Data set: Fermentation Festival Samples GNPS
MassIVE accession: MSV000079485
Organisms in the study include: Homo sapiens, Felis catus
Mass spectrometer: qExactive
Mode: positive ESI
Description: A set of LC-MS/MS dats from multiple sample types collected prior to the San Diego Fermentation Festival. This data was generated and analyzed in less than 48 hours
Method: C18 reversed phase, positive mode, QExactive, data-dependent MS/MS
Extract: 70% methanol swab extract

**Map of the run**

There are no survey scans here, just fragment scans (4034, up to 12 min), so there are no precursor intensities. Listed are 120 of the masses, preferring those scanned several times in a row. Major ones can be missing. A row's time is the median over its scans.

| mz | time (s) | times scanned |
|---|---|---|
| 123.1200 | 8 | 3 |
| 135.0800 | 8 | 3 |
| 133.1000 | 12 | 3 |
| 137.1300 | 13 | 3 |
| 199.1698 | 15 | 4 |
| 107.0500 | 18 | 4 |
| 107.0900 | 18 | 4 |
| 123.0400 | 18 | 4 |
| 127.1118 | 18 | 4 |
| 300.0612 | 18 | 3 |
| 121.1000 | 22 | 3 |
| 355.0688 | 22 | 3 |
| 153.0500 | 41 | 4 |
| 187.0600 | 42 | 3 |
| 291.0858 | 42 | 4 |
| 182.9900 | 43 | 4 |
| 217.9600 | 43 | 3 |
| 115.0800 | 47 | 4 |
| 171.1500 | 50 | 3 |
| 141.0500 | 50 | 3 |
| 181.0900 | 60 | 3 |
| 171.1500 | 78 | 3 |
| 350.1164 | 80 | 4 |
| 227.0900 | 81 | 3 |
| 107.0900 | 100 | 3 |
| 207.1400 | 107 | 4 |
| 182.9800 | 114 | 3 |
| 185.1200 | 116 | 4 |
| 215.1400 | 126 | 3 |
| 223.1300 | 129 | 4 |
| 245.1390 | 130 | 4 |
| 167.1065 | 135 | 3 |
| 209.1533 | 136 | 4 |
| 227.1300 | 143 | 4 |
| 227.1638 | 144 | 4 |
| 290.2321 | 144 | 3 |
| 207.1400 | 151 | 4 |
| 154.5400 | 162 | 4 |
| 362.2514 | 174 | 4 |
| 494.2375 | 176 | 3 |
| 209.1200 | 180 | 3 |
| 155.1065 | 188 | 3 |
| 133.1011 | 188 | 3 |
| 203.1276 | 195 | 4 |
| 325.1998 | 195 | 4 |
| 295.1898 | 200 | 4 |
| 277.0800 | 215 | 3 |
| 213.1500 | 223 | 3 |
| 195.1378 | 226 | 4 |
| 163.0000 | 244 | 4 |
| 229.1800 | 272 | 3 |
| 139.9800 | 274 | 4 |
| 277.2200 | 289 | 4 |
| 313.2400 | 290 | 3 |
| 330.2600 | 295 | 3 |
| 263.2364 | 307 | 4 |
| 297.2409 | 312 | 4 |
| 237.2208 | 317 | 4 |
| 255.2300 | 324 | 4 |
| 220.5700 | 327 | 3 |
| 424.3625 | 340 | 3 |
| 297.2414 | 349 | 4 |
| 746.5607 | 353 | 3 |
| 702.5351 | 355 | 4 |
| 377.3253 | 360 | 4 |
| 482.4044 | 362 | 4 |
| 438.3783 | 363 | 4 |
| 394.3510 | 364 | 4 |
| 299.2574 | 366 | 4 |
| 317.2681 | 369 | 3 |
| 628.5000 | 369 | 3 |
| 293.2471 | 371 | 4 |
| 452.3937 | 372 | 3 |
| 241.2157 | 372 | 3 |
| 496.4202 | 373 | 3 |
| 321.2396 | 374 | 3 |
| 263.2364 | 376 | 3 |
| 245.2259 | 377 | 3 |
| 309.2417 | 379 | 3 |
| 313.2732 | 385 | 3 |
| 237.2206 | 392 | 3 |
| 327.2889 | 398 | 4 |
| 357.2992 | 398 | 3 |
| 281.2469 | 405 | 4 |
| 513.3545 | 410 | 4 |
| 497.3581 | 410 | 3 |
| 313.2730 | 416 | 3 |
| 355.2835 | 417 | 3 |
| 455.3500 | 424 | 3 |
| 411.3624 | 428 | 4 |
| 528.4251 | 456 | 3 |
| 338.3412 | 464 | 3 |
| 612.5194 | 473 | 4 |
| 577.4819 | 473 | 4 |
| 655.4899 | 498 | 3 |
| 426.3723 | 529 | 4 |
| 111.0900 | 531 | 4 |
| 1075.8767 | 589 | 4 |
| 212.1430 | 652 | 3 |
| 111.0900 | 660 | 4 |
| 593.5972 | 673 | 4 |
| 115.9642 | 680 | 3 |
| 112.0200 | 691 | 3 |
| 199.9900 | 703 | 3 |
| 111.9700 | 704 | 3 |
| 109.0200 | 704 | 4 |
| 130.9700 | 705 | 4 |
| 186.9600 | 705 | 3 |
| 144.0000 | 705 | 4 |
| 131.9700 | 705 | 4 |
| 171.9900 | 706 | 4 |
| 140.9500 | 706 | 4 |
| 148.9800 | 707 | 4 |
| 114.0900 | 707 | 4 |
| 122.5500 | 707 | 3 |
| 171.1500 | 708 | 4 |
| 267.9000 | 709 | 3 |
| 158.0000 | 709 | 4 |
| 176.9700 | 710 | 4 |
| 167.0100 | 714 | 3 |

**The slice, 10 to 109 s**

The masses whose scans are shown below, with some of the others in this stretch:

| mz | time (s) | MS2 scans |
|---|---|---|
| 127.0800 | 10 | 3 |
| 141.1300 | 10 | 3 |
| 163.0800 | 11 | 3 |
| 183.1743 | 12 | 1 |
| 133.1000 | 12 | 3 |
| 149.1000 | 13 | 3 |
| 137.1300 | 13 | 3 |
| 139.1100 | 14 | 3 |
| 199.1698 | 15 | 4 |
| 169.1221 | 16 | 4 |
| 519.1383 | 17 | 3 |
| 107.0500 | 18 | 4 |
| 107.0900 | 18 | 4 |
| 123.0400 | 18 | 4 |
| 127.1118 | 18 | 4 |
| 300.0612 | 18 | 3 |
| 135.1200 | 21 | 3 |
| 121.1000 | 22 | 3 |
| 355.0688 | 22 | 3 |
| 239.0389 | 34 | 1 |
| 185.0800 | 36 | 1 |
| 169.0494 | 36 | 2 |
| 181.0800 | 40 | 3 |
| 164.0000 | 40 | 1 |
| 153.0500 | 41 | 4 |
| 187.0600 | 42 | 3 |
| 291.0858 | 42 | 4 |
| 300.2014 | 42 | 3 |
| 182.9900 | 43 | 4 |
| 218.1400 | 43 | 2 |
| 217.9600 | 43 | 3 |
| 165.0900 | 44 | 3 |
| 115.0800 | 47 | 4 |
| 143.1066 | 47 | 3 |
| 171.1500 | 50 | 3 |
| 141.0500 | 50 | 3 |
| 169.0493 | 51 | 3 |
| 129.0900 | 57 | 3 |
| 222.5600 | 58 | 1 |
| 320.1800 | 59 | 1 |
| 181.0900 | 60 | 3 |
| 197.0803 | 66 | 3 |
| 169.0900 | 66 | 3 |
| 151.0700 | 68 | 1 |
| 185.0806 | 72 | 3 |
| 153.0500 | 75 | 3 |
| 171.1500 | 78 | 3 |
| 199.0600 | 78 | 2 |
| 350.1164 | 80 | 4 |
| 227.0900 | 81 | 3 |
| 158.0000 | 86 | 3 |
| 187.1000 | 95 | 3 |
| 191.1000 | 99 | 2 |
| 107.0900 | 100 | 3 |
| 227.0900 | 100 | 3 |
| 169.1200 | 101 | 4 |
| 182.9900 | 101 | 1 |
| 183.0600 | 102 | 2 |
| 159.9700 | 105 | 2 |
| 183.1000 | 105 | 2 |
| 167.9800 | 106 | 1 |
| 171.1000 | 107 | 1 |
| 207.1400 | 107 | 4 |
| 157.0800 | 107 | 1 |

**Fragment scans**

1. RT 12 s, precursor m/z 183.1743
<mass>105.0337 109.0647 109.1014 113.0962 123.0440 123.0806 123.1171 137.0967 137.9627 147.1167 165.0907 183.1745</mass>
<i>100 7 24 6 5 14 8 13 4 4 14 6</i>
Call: Small ions: 123.1171 C9H15+, 113.0962 C7H13O+, 109.1014 C8H13+.

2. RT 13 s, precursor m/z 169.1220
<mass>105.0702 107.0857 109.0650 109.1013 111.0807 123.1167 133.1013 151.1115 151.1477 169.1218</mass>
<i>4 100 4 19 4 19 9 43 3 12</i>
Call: C10H16O2, [M+H]+: Geranic acid or an isomer (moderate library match). CC(C)=CCCC(C)=CC(=O)O. Compound class: Lipids and lipid-like molecules / Prenol lipids.
Peak assignments:
105.0702 C8H9+
107.0857 C8H11+ (loss of C2H6O2)
109.0650 C7H9O+ (loss of C3H8O)
109.1013 C8H13+ (loss of C2H4O2)
111.0807 C7H11O+ (loss of C3H6O)
123.1167 C9H15+ (loss of CH2O2)
133.1013 C10H13+ (loss of 2 H2O)
151.1115 C10H15O+ (loss of H2O)
169.1218 C10H17O2+ (precursor)

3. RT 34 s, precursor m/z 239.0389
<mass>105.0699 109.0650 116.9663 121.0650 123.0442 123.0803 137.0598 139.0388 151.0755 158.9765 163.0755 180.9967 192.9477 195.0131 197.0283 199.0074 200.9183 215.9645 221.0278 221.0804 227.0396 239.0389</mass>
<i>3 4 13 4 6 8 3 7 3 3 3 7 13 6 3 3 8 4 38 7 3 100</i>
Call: Likely calcium adduct ion: CaC10H14NOCl+. (p = 0.62)

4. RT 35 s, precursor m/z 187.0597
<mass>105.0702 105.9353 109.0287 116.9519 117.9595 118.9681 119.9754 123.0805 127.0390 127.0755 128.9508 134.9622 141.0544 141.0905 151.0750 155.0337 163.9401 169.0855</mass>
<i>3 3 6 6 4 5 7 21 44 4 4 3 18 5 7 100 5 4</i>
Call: Small ions: 127.0390 C6H7O3+, 109.0287 C6H5O2+.

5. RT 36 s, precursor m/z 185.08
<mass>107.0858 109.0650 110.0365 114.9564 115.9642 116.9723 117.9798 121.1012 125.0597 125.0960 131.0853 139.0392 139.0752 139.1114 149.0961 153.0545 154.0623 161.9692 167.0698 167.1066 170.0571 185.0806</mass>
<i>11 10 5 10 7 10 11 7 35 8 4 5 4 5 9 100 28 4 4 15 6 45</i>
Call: [M+H]+ of C9H12O4. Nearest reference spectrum 3,4,5-Trimethoxyphenol, COc1cc(O)cc(OC)c1OC; the fit is partial, so an isomer is as likely. Compound class: Benzenoids > Phenols.
Peak assignments:
125.0597 C7H9O2+ (loss of C2H4O2)
139.0392 C7H7O3+ (loss of C2H6O)
153.0545 C8H9O3+ (loss of CH4O)
154.0623 C8H10O3+•
185.0806 C9H13O4+ (precursor)

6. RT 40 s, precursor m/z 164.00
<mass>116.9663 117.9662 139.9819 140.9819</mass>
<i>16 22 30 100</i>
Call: Reads as inorganic or metal-containing ion. (p = 0.80)

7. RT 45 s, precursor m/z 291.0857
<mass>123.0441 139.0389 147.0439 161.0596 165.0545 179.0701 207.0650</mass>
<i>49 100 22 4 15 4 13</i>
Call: Putatively epicatechin (C15H14O6, [M+H]+): Oc1cc(O)c2c(c1)OC(c1ccc(O)c(O)c1)C(O)C2 The spectrum does not separate it from 3`,4,4`,5,7-Pentahydroxyflavan (Oc1cc(O)c2c(c1)OC(c1ccc(O)c(O)c1)CC2O). Belongs to Phenylpropanoids and polyketides / Flavonoids.
Peak assignments:
123.0441 C7H7O2+
139.0389 C7H7O3+
147.0439 C9H7O2+
161.0596 C10H9O2+
165.0545 C9H9O3+
179.0701 C10H11O3+
207.0650 C11H11O4+ (loss of C4H4O2)

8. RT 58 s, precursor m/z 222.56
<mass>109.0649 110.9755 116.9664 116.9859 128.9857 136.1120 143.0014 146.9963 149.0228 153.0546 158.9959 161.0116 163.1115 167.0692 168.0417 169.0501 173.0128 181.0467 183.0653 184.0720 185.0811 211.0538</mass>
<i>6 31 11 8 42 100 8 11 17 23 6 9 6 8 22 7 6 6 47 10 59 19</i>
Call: Unknown.

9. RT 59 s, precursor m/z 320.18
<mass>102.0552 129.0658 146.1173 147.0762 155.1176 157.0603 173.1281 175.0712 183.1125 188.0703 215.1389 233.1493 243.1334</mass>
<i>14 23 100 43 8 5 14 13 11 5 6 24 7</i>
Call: Small ions: 147.0762 C5H11N2O3+, 129.0658 C5H9N2O2+, 102.0552 C4H8NO2+.

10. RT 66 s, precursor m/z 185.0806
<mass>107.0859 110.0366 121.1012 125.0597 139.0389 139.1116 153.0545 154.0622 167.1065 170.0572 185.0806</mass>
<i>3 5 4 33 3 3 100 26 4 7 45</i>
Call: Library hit: 3,4,5-Trimethoxyphenol; C9H12O4; [M+H]+; c1c(O)cc(OC)c(OC)c1OC. (Benzenoids > Phenols).
Peak assignments:
125.0597 C7H9O2+ (loss of C2H4O2)
139.0389 C7H7O3+ (loss of C2H6O)
153.0545 C8H9O3+ (loss of CH4O)
154.0622 C8H10O3+•
185.0806 C9H13O4+ (precursor)

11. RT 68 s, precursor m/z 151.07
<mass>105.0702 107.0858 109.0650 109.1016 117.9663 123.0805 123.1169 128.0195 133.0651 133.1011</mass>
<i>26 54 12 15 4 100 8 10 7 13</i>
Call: Unassigned.

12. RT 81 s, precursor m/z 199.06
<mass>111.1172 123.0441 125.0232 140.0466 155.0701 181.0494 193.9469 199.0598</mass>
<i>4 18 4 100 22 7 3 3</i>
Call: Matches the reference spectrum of Syringic acid. Formula C9H10O5, ion [M+H]+, structure COc1cc(C(=O)O)cc(OC)c1O. Belongs to Benzenoids / Benzene and substituted derivatives.
Peak assignments:
123.0441 C7H7O2+ (loss of C2H4O3)
125.0232 C6H5O3+ (loss of C3H6O2)
140.0466 C7H8O3+•
155.0701 C8H11O3+ (loss of CO2)
181.0494 C9H9O4+ (loss of H2O)
199.0598 C9H11O5+ (precursor)

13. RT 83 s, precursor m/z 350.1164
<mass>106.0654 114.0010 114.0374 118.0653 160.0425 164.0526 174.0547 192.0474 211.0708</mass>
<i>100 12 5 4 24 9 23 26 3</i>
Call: Level 2: Ampicillin | C16H19N3O4S | [M+H]+ | CC1(C)SC2C(NC(=O)C(N)c3ccccc3)C(=O)N2C1C(=O)O. Compound class: Organoheterocyclic compounds > Lactams.
Peak assignments:
106.0654 C7H8N+
114.0010 C4H4NOS+
114.0374 C5H8NS+
118.0653 C8H8N+
160.0425 C6H10NO2S+
164.0526 C9H10NS+
174.0547 C10H8NO2+
192.0474 C10H10NOS+
211.0708 C9H11N2O4+

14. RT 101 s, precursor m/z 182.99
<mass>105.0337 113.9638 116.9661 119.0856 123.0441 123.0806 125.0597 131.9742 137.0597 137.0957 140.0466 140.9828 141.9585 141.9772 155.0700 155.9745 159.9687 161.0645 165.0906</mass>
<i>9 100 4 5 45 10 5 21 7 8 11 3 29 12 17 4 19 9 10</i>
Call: Reads as inorganic or metal-containing ion. This scan alone may not settle the call. (p = 0.78)

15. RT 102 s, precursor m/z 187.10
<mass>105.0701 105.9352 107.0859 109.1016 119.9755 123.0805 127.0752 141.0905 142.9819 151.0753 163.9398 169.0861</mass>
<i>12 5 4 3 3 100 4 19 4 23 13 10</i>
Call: Unknown.

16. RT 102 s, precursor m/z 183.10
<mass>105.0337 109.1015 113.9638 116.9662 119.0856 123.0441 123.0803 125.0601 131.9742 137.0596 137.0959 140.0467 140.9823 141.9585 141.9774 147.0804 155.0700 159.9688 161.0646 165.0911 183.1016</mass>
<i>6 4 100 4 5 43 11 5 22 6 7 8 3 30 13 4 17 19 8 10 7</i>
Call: Small ions: 123.0803 C8H11O+, 123.0441 C7H7O2+.

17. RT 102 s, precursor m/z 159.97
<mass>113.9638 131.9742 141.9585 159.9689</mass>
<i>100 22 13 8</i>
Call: Reads as inorganic or metal-containing ion. (p = 0.80)

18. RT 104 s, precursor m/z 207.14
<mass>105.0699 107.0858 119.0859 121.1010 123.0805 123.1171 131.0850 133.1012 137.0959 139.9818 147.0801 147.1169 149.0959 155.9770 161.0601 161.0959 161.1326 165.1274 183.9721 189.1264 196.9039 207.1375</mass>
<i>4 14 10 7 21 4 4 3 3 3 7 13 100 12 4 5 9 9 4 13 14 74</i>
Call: Small ions: 161.1326 C12H17+, 147.1169 C11H15+, 123.0805 C8H11O+, 119.0859 C9H11+, 107.0858 C8H11+.

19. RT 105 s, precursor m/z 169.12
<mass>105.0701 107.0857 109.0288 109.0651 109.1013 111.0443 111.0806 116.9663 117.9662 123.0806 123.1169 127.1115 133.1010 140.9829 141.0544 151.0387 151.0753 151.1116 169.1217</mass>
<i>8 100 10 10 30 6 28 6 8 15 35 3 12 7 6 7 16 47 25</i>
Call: Small ions: 123.0806 C8H11O+, 111.0806 C7H11O+, 109.0651 C7H9O+.

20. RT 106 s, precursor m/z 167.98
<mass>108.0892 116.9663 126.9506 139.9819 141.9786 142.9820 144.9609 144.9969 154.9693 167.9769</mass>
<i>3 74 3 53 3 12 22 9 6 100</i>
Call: Reads as inorganic or metal-containing ion. (p = 0.80)

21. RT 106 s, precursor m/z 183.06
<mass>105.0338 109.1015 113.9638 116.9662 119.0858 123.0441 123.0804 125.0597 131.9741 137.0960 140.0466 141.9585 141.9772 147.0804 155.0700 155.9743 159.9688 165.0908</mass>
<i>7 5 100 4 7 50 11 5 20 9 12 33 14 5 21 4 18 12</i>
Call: Small ions: 123.0804 C8H11O+.

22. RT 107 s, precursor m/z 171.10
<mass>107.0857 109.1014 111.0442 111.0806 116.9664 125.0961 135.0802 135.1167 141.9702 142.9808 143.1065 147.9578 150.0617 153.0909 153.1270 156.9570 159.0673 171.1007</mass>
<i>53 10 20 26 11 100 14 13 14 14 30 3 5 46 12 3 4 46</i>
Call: Small ions: 143.1065 C8H15O2+, 125.0961 C8H13O+, 111.0806 C7H11O+, 111.0442 C6H7O2+, 109.1014 C8H13+, 107.0857 C8H11+.

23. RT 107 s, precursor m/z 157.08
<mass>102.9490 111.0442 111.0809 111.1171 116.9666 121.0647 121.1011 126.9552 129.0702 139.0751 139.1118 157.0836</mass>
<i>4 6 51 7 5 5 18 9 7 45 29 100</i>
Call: No annotation.

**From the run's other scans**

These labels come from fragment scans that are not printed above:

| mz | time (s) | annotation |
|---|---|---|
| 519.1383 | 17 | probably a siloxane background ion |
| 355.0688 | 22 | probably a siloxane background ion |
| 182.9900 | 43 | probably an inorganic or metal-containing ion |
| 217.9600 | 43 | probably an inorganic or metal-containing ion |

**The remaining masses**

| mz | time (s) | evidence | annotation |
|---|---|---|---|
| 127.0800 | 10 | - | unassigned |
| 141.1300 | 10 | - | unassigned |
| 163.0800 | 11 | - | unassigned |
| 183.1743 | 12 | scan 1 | unassigned |
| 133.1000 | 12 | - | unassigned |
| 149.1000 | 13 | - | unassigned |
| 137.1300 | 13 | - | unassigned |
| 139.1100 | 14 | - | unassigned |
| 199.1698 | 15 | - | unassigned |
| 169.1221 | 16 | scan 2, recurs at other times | tentatively Geranic acid or an isomer, C10H16O2 [M+H]+ (perhaps background, or a peak's tail) |
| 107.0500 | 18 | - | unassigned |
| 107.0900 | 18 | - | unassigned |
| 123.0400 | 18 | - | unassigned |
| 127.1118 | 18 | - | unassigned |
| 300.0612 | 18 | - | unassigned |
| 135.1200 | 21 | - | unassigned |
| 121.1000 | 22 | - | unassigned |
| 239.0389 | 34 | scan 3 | probably a calcium adduct ion |
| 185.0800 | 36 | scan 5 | tentatively 3,4,5-Trimethoxyphenol or an isomer, C9H12O4 [M+H]+ |
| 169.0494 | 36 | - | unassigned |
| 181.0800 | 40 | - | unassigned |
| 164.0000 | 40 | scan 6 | probably an inorganic or metal-containing ion |
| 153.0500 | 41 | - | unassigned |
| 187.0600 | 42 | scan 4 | unassigned |
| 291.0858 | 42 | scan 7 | putatively epicatechin or an isomer, C15H14O6 [M+H]+ |
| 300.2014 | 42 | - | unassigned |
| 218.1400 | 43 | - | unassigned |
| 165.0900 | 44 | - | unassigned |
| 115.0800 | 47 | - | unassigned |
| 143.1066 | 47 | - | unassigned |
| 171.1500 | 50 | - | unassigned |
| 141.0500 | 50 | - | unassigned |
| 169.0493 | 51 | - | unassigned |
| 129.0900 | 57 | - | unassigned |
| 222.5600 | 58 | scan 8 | unassigned |
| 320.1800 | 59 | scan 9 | unassigned |
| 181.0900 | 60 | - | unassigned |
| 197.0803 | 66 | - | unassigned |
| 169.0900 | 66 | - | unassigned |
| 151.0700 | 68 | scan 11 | unassigned |
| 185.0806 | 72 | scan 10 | putatively 3,4,5-Trimethoxyphenol, C9H12O4 [M+H]+ |
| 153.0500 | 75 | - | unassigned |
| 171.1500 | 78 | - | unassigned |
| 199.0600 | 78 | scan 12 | putatively Syringic acid, C9H10O5 [M+H]+ |
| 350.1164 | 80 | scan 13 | putatively Ampicillin, C16H19N3O4S [M+H]+ |
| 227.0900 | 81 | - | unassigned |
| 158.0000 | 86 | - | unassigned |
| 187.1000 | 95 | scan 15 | unassigned |
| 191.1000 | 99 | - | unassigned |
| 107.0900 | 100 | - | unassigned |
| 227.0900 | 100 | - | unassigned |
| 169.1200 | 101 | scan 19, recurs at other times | unassigned (perhaps background, or a peak's tail) |
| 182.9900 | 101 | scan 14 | probably an inorganic or metal-containing ion |
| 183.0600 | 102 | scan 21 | unassigned |
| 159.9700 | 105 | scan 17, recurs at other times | probably an inorganic or metal-containing ion (perhaps background, or a peak's tail) |
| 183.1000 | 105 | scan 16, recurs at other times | unassigned (perhaps background, or a peak's tail) |
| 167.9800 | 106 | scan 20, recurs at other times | probably an inorganic or metal-containing ion (perhaps background, or a peak's tail) |
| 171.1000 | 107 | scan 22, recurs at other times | unassigned (perhaps background, or a peak's tail) |
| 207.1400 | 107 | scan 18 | unassigned |
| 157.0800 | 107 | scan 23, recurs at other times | unassigned (perhaps background, or a peak's tail) |